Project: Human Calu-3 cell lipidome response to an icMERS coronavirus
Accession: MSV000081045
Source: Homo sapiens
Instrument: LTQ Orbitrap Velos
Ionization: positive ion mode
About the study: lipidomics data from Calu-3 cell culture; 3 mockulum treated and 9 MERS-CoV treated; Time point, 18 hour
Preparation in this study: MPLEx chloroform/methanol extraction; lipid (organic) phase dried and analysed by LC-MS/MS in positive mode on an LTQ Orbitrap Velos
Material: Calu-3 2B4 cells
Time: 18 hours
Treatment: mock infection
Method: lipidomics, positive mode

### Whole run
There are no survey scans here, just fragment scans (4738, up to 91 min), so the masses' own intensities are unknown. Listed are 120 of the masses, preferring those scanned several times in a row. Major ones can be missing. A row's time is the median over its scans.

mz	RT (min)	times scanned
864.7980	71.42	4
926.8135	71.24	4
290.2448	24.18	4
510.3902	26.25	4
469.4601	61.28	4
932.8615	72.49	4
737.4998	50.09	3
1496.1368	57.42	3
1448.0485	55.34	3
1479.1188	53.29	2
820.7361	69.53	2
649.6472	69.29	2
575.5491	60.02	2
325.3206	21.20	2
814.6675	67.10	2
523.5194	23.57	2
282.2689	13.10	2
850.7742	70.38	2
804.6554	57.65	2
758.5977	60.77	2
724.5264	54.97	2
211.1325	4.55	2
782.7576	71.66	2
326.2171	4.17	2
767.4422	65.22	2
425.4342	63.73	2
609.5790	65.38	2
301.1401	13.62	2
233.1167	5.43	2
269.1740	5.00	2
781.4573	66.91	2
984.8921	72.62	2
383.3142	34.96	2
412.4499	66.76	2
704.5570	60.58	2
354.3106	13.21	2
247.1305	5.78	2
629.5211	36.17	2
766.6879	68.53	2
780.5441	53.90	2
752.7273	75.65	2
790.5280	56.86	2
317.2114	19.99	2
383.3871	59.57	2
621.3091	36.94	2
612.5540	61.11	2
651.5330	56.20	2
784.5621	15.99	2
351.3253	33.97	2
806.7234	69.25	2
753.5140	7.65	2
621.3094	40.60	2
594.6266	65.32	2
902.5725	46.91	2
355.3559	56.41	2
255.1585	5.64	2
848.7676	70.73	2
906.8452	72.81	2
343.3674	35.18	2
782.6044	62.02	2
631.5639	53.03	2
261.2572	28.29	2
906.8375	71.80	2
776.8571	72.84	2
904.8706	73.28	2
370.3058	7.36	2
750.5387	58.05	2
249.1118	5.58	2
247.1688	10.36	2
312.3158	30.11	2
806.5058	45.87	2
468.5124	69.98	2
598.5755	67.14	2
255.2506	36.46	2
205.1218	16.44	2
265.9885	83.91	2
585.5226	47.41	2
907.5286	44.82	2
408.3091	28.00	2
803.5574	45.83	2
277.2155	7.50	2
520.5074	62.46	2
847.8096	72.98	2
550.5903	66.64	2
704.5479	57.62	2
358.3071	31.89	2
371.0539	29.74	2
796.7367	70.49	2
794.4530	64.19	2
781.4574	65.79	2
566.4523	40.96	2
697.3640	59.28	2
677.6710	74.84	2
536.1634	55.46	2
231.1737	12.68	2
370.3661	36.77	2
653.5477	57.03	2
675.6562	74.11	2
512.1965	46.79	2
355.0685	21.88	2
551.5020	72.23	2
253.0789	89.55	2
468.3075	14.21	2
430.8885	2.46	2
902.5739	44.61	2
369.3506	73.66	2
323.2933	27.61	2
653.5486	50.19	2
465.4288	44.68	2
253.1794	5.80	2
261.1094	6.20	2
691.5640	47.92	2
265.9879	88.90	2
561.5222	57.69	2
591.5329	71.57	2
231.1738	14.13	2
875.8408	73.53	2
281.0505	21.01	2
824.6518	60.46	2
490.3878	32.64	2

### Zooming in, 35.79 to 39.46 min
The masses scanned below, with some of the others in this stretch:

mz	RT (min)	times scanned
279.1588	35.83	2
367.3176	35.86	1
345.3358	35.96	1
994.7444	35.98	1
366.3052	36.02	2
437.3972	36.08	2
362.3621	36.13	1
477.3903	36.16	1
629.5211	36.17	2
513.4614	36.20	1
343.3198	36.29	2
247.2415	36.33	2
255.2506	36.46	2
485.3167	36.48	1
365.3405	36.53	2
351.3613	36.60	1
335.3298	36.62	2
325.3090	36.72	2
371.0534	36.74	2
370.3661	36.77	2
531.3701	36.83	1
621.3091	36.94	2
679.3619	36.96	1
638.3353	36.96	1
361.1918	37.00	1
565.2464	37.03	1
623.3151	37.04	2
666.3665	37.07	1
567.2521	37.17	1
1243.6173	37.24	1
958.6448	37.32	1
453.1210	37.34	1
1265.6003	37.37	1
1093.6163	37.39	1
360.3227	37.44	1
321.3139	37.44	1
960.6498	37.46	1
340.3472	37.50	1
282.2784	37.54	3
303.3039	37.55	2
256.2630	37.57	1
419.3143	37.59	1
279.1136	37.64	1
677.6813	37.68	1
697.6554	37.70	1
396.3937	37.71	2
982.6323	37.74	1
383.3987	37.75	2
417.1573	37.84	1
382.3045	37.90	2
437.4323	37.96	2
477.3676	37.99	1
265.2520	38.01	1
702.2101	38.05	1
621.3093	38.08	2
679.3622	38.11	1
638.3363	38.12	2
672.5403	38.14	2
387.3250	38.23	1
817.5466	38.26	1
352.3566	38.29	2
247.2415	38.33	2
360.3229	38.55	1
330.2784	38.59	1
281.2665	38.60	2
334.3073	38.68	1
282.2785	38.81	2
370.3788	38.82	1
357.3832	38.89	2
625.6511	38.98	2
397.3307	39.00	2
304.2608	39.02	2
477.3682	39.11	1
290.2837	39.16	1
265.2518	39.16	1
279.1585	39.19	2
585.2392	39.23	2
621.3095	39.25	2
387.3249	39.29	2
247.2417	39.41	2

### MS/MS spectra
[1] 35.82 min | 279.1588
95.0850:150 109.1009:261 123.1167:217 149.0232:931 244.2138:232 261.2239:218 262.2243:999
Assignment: Ion C16H23O4+, likely [M+H]+ of C16H22O4; structure open. Likely class: Benzene and substituted derivatives.
Peak formulas, by exact mass:
- 149.0232 C8H5O3+
- 123.1167 C9H15+
- 109.1009 C8H13+
- 95.0850 C7H11+

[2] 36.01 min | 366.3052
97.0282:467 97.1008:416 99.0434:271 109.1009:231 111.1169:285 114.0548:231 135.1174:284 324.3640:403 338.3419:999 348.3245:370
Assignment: Small ions: 135.1174 C10H15+, 114.0548 C5H8NO2+, 111.1169 C8H15+, 109.1009 C8H13+, 97.1008 C7H13+, 97.0282 C5H5O2+.

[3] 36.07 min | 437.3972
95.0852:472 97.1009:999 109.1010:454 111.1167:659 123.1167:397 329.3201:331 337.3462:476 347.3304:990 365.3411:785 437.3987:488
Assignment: Ion formula probably C28H53O3+.
Peak formulas, by exact mass:
- 437.3987 precursor
- 365.3411 C24H45O2+ (C4H8O lost)
- 347.3304 C24H43O+ (C4H10O2 lost)
- 337.3462 C23H45O+
- 123.1167 C9H15+
- 111.1167 C8H15+
- 109.1010 C8H13+
- 97.1009 C7H13+
- 95.0852 C7H11+

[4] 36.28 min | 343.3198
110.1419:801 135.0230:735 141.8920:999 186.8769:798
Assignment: Ion formula probably C21H43O3+.

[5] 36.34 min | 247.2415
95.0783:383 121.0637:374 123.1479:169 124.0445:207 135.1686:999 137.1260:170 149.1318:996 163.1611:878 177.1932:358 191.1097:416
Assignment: Ion formula C18H31+; adduct and structure open. A better scan would help confirm this. Some main peaks are unassigned, so the spectrum may be mixed.

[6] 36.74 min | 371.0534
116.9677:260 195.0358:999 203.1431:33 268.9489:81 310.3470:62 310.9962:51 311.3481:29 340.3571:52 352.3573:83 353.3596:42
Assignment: Reads as metal adduct ion.

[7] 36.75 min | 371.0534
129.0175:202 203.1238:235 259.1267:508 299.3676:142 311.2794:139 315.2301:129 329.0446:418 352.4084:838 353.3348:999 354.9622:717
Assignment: Reads as metal adduct ion. A better scan would help confirm this.

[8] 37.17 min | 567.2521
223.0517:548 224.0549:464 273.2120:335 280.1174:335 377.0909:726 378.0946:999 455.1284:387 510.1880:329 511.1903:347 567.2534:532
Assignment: Losses from the precursor: C4H8 to 511.1903.

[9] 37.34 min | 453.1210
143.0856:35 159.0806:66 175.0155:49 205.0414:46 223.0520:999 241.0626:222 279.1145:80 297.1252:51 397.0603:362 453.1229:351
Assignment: Losses from the precursor: C4H8 to 397.0603. Tentative formulas, best first: C21H27O7P2+, score 0.27.

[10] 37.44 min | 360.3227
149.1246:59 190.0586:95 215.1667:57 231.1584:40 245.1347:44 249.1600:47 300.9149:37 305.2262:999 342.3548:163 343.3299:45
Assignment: Ion formula C22H43NNaO+; adduct and structure open. Another ion of the same compound would help confirm this. Some main peaks are unassigned, so the spectrum may be mixed.

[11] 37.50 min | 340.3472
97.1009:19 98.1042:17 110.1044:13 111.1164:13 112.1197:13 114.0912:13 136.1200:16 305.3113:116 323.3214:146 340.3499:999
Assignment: Losses from the precursor: NH3 to 323.3214, H2O + NH3 to 305.3113. Small ions: 114.0912 C6H12NO+, 111.1164 C8H15+, 97.1009 C7H13+.

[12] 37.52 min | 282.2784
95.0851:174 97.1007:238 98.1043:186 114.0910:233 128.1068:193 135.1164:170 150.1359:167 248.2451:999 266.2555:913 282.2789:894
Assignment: Ion formula C18H36NO+; adduct and structure open.

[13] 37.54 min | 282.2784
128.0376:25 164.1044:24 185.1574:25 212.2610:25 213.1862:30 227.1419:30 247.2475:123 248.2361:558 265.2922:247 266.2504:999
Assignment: Ion formula probably C18H36NO+.

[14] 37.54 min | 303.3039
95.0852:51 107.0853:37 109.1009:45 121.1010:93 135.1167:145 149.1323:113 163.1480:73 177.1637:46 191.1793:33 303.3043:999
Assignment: Ion formula C22H39+; adduct and structure open.
Peak formulas, by exact mass:
- 303.3043 precursor
- 191.1793 C14H23+
- 177.1637 C13H21+
- 163.1480 C12H19+
- 149.1323 C11H17+
- 135.1167 C10H15+
- 121.1010 C9H13+
- 109.1009 C8H13+
- 107.0853 C8H11+
- 95.0852 C7H11+

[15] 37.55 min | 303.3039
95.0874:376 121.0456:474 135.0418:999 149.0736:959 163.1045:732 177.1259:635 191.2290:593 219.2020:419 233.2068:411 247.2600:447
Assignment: Ion formula C22H39+; adduct and structure open. A better scan would help confirm this. Some main peaks are unassigned, so the spectrum may be mixed.

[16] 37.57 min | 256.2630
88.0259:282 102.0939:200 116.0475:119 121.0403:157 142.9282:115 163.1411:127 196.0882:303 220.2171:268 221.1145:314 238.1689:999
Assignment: Ion formula probably C16H34NO+. A better scan would help confirm this. Some main peaks are unassigned, so the spectrum may be mixed.

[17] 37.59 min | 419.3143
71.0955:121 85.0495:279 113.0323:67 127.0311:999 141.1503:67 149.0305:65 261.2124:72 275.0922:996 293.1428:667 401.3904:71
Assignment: Ion formula C26H43O4+; adduct and structure open. A better scan would help confirm this. Some main peaks are unassigned, so the spectrum may be mixed.

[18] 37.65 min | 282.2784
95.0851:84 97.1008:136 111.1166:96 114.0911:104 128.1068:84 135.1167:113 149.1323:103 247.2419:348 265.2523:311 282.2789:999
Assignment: Tentatively the lipid FA 18:1 amide (C18H35NO, [M+H]+).
Peak formulas, by exact mass:
- 282.2789 precursor
- 265.2523 C18H33O+ (NH3 lost)
- 247.2419 C18H31+ (H2O + NH3 lost)
- 149.1323 C11H17+
- 135.1167 C10H15+
- 128.1068 C7H14NO+
- 114.0911 C6H12NO+
- 111.1166 C8H15+
- 97.1008 C7H13+
- 95.0851 C7H11+

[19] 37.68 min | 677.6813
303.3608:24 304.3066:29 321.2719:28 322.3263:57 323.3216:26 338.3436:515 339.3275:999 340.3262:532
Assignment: Ion formula probably C44H87N2O2+. The selected precursor is its M+2 isotope peak.

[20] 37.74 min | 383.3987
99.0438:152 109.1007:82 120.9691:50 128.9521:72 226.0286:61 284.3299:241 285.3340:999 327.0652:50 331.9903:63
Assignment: Ion formula probably C24H51N2O+. A better scan would help confirm this.

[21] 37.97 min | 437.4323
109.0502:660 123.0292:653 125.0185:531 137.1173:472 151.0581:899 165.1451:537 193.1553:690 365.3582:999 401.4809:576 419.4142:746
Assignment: Ion formula C29H57O2+; adduct and structure open. A better scan would help confirm this. Some main peaks are unassigned, so the spectrum may be mixed.

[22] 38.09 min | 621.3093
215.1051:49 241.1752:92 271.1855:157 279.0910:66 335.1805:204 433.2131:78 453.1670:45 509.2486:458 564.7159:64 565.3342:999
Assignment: Ion formula C33H51O7P2+; adduct and structure open. A better scan would help confirm this.

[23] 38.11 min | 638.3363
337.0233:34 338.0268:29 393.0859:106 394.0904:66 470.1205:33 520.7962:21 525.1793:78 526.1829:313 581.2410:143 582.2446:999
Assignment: Ion formula probably C33H54NO7P2+. Another ion of the same compound would help confirm this. Some main peaks are unassigned, so the spectrum may be mixed.

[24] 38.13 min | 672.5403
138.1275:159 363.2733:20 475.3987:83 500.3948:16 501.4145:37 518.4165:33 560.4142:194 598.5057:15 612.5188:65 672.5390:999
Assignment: Losses from the precursor: C2H4O2 to 612.5188. Tentative formulas, best first: C38H74NO8+, score 0.65. The first would be C38H73NO8 as [M+H]+. If C38H74NO8+: assigned product ions: 612.5188 C36H70NO6+, 598.5057 C35H68NO6+, 560.4142 C30H58NO8+, 501.4145 C29H57O6+, 500.3948 C28H54NO6+, 475.3987 C27H55O6+, 363.2733 C19H39O6+, 138.1275 C9H16N+.

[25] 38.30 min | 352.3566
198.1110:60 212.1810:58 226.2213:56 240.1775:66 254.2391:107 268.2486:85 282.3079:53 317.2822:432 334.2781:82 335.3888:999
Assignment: Ion formula C23H46NO+; adduct and structure open. A better scan would help confirm this. Some main peaks are unassigned, so the spectrum may be mixed.

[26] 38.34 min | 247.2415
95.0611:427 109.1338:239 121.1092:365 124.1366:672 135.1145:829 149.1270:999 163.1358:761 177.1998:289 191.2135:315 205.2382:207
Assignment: Ion formula C18H31+; adduct and structure open. A better scan would help confirm this. Some main peaks are unassigned, so the spectrum may be mixed.

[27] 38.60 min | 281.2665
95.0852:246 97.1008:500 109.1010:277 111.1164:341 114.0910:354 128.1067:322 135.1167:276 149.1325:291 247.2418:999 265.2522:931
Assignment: Unknown.

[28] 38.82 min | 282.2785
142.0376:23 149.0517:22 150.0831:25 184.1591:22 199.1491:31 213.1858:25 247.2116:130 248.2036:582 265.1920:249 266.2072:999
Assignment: Ion formula probably C18H36NO+. Some main peaks are unassigned, so the spectrum may be mixed.

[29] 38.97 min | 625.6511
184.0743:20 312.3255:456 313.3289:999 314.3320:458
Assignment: Ion formula probably C40H83N2O2+. The selected precursor is its M+2 isotope peak.

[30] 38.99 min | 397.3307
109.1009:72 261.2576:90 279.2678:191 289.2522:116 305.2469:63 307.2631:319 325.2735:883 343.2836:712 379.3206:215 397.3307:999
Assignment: Ion formula C24H45O4+; adduct and structure open.
Candidates for C24H44O4 [M+H]+, with the chance of each:
- 1,6-dioxacyclohexacosane-7,26-dione, O=C1CCCCCCCCCCCCCCCCCCC(=O)OCCCCO1 (11%)
- not listed (89%)
Peak formulas, by exact mass:
- 397.3307 precursor
- 379.3206 C24H43O3+ (H2O lost)
- 343.2836 C20H39O4+ (C4H6 lost)
- 325.2735 C20H37O3+ (C4H8O lost)
- 307.2631 C20H35O2+ (C4H10O2 lost)
- 279.2678 C19H35O+
- 261.2576 C19H33+
- 109.1009 C8H13+

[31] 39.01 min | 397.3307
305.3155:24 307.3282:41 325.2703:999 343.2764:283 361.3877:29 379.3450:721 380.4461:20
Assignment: Ion formula probably C24H45O4+. A better scan would help confirm this. Some main peaks are unassigned, so the spectrum may be mixed.

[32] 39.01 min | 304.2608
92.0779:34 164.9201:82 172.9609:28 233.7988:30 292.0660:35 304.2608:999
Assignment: Ion formula probably C18H35NNaO+. Another ion of the same compound would help confirm this.

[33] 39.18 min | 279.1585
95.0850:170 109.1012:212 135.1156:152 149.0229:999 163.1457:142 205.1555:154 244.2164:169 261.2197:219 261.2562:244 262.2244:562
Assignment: Ion C16H23O4+, likely [M+H]+ of C16H22O4; structure open.

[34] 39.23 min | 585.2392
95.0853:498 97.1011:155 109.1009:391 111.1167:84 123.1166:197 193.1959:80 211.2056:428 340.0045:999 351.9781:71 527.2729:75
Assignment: Small ions: 123.1166 C9H15+, 111.1167 C8H15+, 109.1009 C8H13+, 97.1011 C7H13+, 95.0853 C7H11+.

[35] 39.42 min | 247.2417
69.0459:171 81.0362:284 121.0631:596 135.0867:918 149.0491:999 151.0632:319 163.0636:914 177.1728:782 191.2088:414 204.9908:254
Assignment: Ion formula C18H31+; adduct and structure open. A better scan would help confirm this. Some main peaks are unassigned, so the spectrum may be mixed.

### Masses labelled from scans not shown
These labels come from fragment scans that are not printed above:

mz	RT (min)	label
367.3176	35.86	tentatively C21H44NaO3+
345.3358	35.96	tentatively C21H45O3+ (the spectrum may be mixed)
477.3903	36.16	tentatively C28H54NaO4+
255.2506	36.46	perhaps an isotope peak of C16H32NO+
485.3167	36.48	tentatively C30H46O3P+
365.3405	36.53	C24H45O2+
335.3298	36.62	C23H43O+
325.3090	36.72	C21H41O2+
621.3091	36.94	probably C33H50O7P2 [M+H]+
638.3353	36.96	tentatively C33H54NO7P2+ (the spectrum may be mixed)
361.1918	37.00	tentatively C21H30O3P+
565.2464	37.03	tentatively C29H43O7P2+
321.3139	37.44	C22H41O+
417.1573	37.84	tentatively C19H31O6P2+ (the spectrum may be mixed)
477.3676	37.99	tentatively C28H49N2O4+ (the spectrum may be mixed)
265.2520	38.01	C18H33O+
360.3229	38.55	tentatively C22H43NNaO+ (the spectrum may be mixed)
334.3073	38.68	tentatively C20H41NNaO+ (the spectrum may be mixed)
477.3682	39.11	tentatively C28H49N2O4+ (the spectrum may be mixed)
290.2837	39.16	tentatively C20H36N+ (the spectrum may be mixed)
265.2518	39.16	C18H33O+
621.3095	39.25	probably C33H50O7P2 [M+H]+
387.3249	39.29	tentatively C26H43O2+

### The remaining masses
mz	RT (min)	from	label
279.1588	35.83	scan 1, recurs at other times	probably C16H22O4 [M+H]+ (perhaps background, or a peak's tail)
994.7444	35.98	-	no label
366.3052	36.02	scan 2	no label
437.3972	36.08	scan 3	tentatively C28H53O3+
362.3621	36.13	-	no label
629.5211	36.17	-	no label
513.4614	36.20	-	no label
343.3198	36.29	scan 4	tentatively C21H43O3+
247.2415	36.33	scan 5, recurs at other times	probably C18H31+ (the spectrum may be mixed) (perhaps background, or a peak's tail)
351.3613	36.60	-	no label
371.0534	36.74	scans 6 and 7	probably a metal adduct ion
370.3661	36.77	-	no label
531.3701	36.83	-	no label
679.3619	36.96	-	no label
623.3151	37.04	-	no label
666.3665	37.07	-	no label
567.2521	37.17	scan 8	no label
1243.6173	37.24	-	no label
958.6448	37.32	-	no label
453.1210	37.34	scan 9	no label
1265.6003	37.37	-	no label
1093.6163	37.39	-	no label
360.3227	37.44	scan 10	probably C22H43NNaO+ (the spectrum may be mixed)
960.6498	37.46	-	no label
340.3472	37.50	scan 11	no label
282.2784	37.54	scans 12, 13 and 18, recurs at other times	tentatively FA 18:1 amide, C18H35NO [M+H]+, usually a lab contaminant (perhaps background, or a peak's tail)
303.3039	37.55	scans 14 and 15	C22H39+
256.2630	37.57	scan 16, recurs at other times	tentatively C16H34NO+ (the spectrum may be mixed) (perhaps background, or a peak's tail)
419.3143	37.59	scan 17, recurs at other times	probably C26H43O4+ (the spectrum may be mixed) (perhaps background, or a peak's tail)
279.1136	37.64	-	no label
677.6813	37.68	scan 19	perhaps an isotope peak of C44H87N2O2+
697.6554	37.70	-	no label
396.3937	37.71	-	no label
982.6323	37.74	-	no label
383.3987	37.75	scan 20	tentatively C24H51N2O+
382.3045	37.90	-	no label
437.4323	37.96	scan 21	probably C29H57O2+ (the spectrum may be mixed)
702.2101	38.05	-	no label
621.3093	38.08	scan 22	probably C33H51O7P2+
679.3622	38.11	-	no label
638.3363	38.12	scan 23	tentatively C33H54NO7P2+ (the spectrum may be mixed)
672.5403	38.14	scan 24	no label
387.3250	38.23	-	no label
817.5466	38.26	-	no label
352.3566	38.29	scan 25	probably C23H46NO+ (the spectrum may be mixed)
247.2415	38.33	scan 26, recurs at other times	probably C18H31+ (the spectrum may be mixed) (perhaps background, or a peak's tail)
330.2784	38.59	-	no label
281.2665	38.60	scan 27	no label
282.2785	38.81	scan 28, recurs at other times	tentatively C18H36NO+ (the spectrum may be mixed) (perhaps background, or a peak's tail)
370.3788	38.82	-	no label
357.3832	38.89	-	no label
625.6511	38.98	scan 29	perhaps an isotope peak of C40H83N2O2+
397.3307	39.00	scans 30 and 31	C24H45O4+
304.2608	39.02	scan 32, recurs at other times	tentatively C18H35NNaO+ (perhaps background, or a peak's tail)
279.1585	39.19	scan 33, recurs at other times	probably C16H22O4 [M+H]+ (perhaps background, or a peak's tail)
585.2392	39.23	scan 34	no label
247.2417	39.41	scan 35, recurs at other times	probably C18H31+ (the spectrum may be mixed) (perhaps background, or a peak's tail)